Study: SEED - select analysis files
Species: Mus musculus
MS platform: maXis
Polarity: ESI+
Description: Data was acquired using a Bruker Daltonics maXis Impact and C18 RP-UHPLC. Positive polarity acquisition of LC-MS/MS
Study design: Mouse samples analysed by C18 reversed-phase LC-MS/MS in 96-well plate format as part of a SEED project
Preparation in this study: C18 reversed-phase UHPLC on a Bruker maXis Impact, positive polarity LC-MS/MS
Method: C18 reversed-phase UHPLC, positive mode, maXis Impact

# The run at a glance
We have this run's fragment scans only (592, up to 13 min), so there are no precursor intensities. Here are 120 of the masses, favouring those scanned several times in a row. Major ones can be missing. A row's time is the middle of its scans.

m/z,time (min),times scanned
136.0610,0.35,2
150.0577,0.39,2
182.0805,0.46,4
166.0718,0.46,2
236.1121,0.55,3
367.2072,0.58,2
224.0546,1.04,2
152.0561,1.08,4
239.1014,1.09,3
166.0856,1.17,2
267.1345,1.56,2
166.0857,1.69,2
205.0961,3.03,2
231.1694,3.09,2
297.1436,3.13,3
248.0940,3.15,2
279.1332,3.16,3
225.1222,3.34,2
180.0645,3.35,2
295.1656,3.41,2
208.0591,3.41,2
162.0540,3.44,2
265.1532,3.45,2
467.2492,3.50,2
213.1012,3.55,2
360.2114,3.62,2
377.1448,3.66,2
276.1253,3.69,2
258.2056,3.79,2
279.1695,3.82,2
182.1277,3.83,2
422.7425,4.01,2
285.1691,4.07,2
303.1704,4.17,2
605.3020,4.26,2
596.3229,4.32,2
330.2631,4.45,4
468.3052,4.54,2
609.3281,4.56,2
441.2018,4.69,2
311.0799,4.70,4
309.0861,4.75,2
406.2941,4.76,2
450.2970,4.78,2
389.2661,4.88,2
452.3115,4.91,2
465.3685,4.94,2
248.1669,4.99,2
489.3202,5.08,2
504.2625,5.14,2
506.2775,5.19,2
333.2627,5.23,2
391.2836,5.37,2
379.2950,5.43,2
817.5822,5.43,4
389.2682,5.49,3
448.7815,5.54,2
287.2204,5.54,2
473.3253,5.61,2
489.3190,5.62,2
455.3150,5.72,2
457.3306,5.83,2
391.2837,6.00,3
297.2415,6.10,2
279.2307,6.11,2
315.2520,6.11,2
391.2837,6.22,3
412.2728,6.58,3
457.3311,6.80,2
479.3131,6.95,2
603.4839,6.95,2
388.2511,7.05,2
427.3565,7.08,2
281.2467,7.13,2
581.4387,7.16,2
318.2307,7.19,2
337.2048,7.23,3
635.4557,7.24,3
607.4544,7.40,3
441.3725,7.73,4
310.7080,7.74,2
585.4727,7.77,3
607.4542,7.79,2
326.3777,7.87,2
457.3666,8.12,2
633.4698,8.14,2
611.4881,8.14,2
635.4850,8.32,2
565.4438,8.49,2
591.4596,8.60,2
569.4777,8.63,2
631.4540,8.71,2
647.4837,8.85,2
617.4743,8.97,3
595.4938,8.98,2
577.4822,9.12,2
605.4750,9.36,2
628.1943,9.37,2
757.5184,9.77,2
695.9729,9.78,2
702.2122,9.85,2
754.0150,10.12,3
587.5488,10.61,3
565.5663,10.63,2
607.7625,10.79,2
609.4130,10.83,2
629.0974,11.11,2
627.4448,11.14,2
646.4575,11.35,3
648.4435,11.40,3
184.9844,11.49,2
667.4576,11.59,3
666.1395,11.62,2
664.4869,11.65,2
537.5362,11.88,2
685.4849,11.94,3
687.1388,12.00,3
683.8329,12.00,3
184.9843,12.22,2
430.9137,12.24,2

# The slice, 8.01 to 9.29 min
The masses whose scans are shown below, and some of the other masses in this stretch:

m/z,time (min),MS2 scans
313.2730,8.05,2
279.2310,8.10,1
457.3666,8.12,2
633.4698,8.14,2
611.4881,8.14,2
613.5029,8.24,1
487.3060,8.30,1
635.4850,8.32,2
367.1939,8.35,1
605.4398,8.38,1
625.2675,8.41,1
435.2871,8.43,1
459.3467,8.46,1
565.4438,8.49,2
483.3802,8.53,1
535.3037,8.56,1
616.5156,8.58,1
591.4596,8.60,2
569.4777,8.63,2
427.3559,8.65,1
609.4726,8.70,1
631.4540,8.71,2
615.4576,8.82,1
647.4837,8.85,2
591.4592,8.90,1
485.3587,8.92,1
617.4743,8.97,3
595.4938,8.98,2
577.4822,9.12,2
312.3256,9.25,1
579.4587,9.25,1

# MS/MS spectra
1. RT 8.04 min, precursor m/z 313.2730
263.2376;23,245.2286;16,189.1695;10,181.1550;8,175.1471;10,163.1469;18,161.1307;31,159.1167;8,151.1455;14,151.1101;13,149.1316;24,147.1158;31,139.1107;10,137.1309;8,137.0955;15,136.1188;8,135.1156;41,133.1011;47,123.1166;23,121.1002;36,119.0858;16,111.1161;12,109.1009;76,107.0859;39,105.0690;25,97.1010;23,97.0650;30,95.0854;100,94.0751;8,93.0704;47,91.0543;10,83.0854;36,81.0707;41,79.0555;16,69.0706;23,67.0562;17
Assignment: Tentative composition C19H37O3+.
Annotated peaks: 163.1469 = C12H19+; 161.1307 = C12H17+; 159.1167 = C12H15+; 151.1101 = C10H15O+; 149.1316 = C11H17+; 147.1158 = C11H15+; 139.1107 = C9H15O+; 137.1309 = C10H17+; 137.0955 = C9H13O+; 135.1156 = C10H15+; 133.1011 = C10H13+; 123.1166 = C9H15+; 121.1002 = C9H13+; 119.0858 = C9H11+; 111.1161 = C8H15+; 109.1009 = C8H13+; 107.0859 = C8H11+; 105.0690 = C8H9+; 97.1010 = C7H13+; 97.0650 = C6H9O+; 95.0854 = C7H11+; 93.0704 = C7H9+; 91.0543 = C7H7+; 83.0854 = C6H11+

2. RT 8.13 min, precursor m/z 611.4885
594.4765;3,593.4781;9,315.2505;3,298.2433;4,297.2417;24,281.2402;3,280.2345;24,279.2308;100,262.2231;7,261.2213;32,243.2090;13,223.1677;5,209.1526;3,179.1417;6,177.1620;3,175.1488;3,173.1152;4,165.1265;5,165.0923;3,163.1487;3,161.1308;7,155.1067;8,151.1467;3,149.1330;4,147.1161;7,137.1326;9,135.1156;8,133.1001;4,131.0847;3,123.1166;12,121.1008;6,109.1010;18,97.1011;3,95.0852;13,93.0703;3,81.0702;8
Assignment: Tentative composition C36H67O7+. This ion alone may not settle the call.
Annotated peaks: 593.4781 = C36H65O6+ loss of H2O; 297.2417 = C18H33O3+; 279.2308 = C18H31O2+; 261.2213 = C18H29O+; 243.2090 = C18H27+; 223.1677 = C14H23O2+; 179.1417 = C12H19O+; 165.1265 = C11H17O+; 161.1308 = C12H17+; 155.1067 = C9H15O2+; 147.1161 = C11H15+; 137.1326 = C10H17+; 135.1156 = C10H15+; 133.1001 = C10H13+; 123.1166 = C9H15+; 121.1008 = C9H13+; 109.1010 = C8H13+; 95.0852 = C7H11+; 81.0702 = C6H9+

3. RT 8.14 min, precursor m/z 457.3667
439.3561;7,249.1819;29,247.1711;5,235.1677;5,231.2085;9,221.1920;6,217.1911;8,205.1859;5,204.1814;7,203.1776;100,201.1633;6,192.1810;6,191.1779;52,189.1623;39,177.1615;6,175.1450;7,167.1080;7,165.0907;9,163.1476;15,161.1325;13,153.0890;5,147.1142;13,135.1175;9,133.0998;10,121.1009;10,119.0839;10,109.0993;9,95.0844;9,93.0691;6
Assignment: [M+H]+ of C30H48O3; a weak lead is Oleanolic acid, CC1(C)CCC2(C(=O)O)CCC3(C)C(=CCC4C5(C)CCC(O)C(C)(C)C5CCC43C)C2C1 or something close to it. Likely class: Prenol lipids.
Annotated peaks: 439.3561 = C30H47O2+ loss of H2O; 235.1677 = C15H23O2+; 231.2085 = C17H27+; 203.1776 = C15H23+; 201.1633 = C15H21+; 191.1779 = C14H23+; 189.1623 = C14H21+; 165.0907 = C10H13O2+; 163.1476 = C12H19+; 161.1325 = C12H17+; 133.0998 = C10H13+; 121.1009 = C9H13+; 95.0844 = C7H11+; 93.0691 = C7H9+
Structure candidates for C30H48O3 [M+H]+, most likely first: Oleanolic acid, CC1(C)CCC2(C(=O)O)CCC3(C)C(=CCC4C5(C)CCC(O)C(C)(C)C5CCC43C)C2C1, p=21%; Ursolic acid, CC1CCC2(C(=O)O)CCC3(C)C(=CCC4C5(C)CCC(O)C(C)(C)C5CCC43C)C2C1C, p=12%; Katonic acid, CC1(C(=O)O)CCC2(C)CCC3(C)C(=CCC4C5(C)CCC(O)C(C)(C)C5CCC43C)C2C1, p=7%; Ursolic acid (Malol), CC1CC(C(=O)O)C2CCC3(C)C(=CCC4C5(C)CCC(O)C(C)(C)C5CCC43C)C2C1C, p=5%; Oleanolic Acid (Caryophyllin), CC1(C)CC(C(=O)O)C2CCC3(C)C(=CCC4C5(C)CCC(O)C(C)(C)C5CCC43C)C2C1, p=5%; other, p=50%

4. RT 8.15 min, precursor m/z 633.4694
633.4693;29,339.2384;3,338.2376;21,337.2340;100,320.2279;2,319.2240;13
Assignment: Ion C36H66NaO7+, likely [M+Na]+ of C36H66O7; structure open.
Structure candidates for C36H66O7 [M+Na]+, most likely first: CCCCCC=CCC(O)C(O)CCCCCCCC(=O)OC(CCCCCCCC(=O)O)C(O)CC=CCCCCC (in silico), p=6%; CCCCCC=CCC(O)C(O)CCCCCCCC(=O)OC(CC=CCCCCC)C(O)CCCCCCCC(=O)O (in silico), p=3%; CCCCCCC(O)CC=CCCCCCCC(O)C(=O)OC(CCCCCCC=CCC(O)CCCCCC)C(=O)O (in silico), p=3%; other, p=88%

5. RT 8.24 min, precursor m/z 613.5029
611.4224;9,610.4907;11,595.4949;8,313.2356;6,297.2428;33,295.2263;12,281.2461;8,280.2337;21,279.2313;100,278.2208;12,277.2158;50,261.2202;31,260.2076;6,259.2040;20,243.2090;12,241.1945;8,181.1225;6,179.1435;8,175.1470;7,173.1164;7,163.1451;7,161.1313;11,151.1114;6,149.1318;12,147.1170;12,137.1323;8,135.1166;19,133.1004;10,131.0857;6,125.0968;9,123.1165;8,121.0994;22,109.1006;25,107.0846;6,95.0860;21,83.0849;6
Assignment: Low-mass fragments fit 161.1313 C12H17+, 151.1114 C10H15O+, 149.1318 C11H17+, 147.1170 C11H15+, 137.1323 C10H17+, 135.1166 C10H15+, 133.1004 C10H13+, 131.0857 C10H11+, 123.1165 C9H15+, 109.1006 C8H13+, 107.0846 C8H11+, 83.0849 C6H11+. No confident formula. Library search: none.

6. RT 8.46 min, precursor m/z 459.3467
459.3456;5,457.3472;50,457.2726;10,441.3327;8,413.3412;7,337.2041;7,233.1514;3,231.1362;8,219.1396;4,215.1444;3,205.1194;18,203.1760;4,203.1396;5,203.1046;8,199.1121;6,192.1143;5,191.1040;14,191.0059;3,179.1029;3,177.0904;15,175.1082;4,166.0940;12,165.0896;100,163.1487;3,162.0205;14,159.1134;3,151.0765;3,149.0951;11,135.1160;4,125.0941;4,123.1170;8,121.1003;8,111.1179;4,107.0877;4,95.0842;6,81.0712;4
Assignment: Low-mass fragments fit 123.1170 C9H15+, 121.1003 C9H13+, 95.0842 C7H11+. No confident formula. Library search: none.

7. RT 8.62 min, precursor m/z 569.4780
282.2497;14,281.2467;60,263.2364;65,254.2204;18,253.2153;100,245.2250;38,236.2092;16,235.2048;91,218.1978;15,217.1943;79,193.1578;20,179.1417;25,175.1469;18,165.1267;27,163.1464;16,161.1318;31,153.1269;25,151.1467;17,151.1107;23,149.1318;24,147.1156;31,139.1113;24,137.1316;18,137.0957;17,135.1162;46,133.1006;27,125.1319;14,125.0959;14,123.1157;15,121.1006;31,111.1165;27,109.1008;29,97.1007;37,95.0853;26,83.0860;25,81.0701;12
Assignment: Tentative formulas, best first: C34H65O6+ 0.52. If right, neutral C34H64O6, [M+H]+. If C34H65O6+: fragment formulas: 281.2467 C18H33O2+, 263.2364 C18H31O+, 253.2153 C16H29O2+, 245.2250 C18H29+, 235.2048 C16H27O+, 217.1943 C16H25+, 193.1578 C13H21O+, 179.1417 C12H19O+, 175.1469 C13H19+, 165.1267 C11H17O+, 163.1464 C12H19+, 161.1318 C12H17+, 153.1269 C10H17O+, 151.1467 C11H19+, 151.1107 C10H15O+, 149.1318 C11H17+, 147.1156 C11H15+, 139.1113 C9H15O+, 137.1316 C10H17+, 137.0957 C9H13O+, 135.1162 C10H15+, 133.1006 C10H13+, 125.1319 C9H17+, 125.0959 C8H13O+, 123.1157 C9H15+, 121.1006 C9H13+, 111.1165 C8H15+, 109.1008 C8H13+, 97.1007 C7H13+, 95.0853 C7H11+, 83.0860 C6H11+, 81.0701 C6H9+. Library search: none.

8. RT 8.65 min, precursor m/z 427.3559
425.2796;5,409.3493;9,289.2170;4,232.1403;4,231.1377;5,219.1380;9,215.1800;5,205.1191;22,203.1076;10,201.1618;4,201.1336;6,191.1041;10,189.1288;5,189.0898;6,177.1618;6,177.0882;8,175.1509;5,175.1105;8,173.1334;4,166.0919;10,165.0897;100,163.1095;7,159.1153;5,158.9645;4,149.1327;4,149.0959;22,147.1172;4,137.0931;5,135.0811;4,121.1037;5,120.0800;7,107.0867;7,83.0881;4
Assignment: Low-mass fragments fit 159.1153 C12H15+, 149.0959 C10H13O+, 120.0800 C8H10N+. Tentative formulas, best first: C29H47O2+ 0.49. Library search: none.

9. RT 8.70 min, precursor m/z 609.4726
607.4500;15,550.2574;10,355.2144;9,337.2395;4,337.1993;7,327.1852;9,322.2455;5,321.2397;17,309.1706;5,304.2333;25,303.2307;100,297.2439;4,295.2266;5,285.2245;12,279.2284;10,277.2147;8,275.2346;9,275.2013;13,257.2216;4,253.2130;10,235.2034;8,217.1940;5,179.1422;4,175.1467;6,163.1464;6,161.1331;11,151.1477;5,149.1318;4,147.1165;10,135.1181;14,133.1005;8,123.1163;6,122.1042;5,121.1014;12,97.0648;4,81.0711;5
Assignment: Low-mass fragments fit 151.1477 C11H19+, 147.1165 C11H15+, 133.1005 C10H13+, 123.1163 C9H15+, 121.1014 C9H13+. No confident formula. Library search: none.

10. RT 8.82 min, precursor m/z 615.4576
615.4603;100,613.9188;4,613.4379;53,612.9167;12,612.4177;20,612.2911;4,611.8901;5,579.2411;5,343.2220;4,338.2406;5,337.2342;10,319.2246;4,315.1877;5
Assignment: Tentative composition C36H64NaO6+.

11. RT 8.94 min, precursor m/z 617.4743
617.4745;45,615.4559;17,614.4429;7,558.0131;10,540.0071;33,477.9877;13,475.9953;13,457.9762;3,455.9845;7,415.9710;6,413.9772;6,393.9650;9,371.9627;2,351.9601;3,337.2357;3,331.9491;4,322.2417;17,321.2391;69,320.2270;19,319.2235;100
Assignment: Ion C36H66NaO6+, likely [M+Na]+ of C36H66O6; structure open. A better scan would help confirm this.

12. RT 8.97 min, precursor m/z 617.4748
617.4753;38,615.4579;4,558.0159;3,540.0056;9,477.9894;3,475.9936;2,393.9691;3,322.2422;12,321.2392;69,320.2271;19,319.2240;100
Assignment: Ion C36H66NaO6+, likely [M+Na]+ of C36H66O6; structure open.

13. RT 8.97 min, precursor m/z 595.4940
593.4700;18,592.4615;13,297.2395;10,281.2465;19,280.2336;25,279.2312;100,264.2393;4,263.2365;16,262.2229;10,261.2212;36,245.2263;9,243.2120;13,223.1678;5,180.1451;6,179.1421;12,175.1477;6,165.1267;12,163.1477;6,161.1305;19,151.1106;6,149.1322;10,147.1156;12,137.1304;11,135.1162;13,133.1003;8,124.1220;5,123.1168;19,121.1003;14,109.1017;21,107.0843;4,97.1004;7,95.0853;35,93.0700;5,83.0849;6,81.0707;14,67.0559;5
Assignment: Appears at about the same time as scan 11, and the two masses fit one molecule, C36H66O6, as [M+Na]+ there and [M+H]+ here. A weak lead: FA 36:3;O4, C36H66O6, [M+H]+.
Annotated peaks: 297.2395 = C18H33O3+; 281.2465 = C18H33O2+; 279.2312 = C18H31O2+; 263.2365 = C18H31O+; 261.2212 = C18H29O+; 245.2263 = C18H29+; 223.1678 = C14H23O2+; 179.1421 = C12H19O+; 175.1477 = C13H19+; 165.1267 = C11H17O+; 163.1477 = C12H19+; 151.1106 = C10H15O+; 149.1322 = C11H17+; 147.1156 = C11H15+; 135.1162 = C10H15+; 133.1003 = C10H13+; 123.1168 = C9H15+; 121.1003 = C9H13+; 107.0843 = C8H11+; 97.1004 = C7H13+; 95.0853 = C7H11+; 93.0700 = C7H9+; 83.0849 = C6H11+

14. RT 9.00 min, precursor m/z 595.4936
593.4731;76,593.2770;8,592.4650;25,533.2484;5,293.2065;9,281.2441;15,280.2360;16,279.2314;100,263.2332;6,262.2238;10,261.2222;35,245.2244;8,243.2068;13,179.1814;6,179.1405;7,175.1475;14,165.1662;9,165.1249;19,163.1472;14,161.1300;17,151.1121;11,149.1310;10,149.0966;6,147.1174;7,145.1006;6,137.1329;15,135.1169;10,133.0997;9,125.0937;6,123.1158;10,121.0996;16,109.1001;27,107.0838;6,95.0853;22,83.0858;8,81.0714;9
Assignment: Elutes with scan 11, and together they fit one molecule, C36H66O6, as [M+Na]+ there and [M+H]+ here. So this ion is probably C36H67O6+.

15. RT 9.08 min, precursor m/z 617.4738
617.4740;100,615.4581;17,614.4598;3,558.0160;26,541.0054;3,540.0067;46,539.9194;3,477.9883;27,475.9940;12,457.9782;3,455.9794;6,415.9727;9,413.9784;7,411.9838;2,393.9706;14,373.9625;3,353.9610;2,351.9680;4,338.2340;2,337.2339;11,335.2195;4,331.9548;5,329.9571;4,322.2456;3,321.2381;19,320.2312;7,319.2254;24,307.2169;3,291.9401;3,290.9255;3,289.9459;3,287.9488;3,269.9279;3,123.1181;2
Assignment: Comes out with scan 13, and together they fit one molecule, C36H66O6, as [M+H]+ there and [M+Na]+ here. So this ion is probably C36H66NaO6+.

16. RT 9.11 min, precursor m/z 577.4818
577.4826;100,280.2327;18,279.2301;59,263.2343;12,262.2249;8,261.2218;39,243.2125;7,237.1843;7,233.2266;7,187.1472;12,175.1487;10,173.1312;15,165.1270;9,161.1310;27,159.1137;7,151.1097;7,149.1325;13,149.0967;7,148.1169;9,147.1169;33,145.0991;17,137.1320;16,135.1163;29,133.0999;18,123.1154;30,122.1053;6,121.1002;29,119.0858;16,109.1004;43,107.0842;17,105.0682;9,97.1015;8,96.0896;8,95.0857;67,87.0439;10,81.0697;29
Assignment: Tentative formulas, best first: C36H65O5+ 0.74. If right, neutral C36H64O5, [M+H]+. If C36H65O5+: peaks explained: 279.2301 C18H31O2+, 263.2343 C18H31O+, 237.1843 C15H25O2+, 187.1472 C14H19+, 173.1312 C13H17+, 165.1270 C11H17O+, 161.1310 C12H17+, 149.1325 C11H17+, 147.1169 C11H15+, 137.1320 C10H17+, 135.1163 C10H15+, 133.0999 C10H13+, 123.1154 C9H15+, 121.1002 C9H13+, 119.0858 C9H11+, 109.1004 C8H13+, 107.0842 C8H11+, 97.1015 C7H13+, 95.0857 C7H11+, 87.0439 C4H7O2+, 81.0697 C6H9+. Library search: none.

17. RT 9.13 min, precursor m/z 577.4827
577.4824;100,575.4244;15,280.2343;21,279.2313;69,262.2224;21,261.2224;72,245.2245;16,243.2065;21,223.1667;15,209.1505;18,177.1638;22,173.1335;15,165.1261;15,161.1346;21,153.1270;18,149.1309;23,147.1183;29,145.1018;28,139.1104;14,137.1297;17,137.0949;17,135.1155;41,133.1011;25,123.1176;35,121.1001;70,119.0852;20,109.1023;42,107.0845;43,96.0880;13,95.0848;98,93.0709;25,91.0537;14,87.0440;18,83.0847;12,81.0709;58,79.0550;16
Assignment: Low-mass fragments fit 153.1270 C10H17O+, 149.1309 C11H17+, 135.1155 C10H15+, 133.1011 C10H13+, 121.1001 C9H13+, 119.0852 C9H11+, 107.0845 C8H11+, 95.0848 C7H11+, 91.0537 C7H7+, 87.0440 C4H7O2+, 83.0847 C6H11+. No confident formula. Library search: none.

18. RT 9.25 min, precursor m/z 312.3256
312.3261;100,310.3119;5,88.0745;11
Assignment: Ion C20H42NO+, likely [M+H]+ of C20H41NO; structure open.
Annotated peaks: 312.3261 = C20H42NO+ precursor; 88.0745 = C4H10NO+
Structure candidates for C20H41NO [M+H]+, most likely first: 4-hexadecylmorpholine, CCCCCCCCCCCCCCCCN1CCOCC1, p=34%; other, p=66%

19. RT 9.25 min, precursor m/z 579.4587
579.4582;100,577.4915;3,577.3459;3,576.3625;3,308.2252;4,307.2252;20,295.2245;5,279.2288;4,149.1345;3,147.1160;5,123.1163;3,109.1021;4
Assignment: Low-mass fragments fit 147.1160 C11H15+, 123.1163 C9H15+. No confident formula. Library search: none.

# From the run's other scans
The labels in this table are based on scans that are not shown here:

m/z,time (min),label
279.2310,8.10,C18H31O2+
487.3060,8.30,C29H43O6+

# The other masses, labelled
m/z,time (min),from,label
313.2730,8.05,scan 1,tentatively C19H37O3+
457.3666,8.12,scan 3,"tentatively Oleanolic acid or an isomer, C30H48O3 [M+H]+"
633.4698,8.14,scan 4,probably C36H66O7 [M+Na]+
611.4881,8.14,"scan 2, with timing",probably [M+H]+ of the molecule that gives 633.4698 (C36H66O7)
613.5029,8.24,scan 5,unassigned
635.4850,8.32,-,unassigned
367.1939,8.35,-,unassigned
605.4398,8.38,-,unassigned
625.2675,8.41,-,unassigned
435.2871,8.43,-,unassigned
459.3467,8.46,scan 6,unassigned
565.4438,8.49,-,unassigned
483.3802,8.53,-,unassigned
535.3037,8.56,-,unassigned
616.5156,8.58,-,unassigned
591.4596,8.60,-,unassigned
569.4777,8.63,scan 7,unassigned
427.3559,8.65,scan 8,unassigned
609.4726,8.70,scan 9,unassigned
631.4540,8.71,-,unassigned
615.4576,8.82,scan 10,tentatively C36H64NaO6+
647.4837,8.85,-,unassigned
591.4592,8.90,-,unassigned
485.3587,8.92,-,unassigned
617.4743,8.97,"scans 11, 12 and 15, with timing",probably [M+Na]+ of the molecule that gives 595.4938 (tentatively FA 36:3;O4)
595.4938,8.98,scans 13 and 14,"tentatively FA 36:3;O4, C36H66O6 [M+H]+"
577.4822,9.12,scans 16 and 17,unassigned
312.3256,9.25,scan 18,probably C20H41NO [M+H]+
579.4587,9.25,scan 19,unassigned

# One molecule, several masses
- At 8.14 min, 2 masses probably come from one molecule, C36H66O7: 633.4698 [M+Na]+ and 611.4881 [M+H]+.
- At 8.98 min, 2 masses probably come from one molecule, tentatively FA 36:3;O4 (C36H66O6): 595.4938 [M+H]+ and 617.4743 [M+Na]+.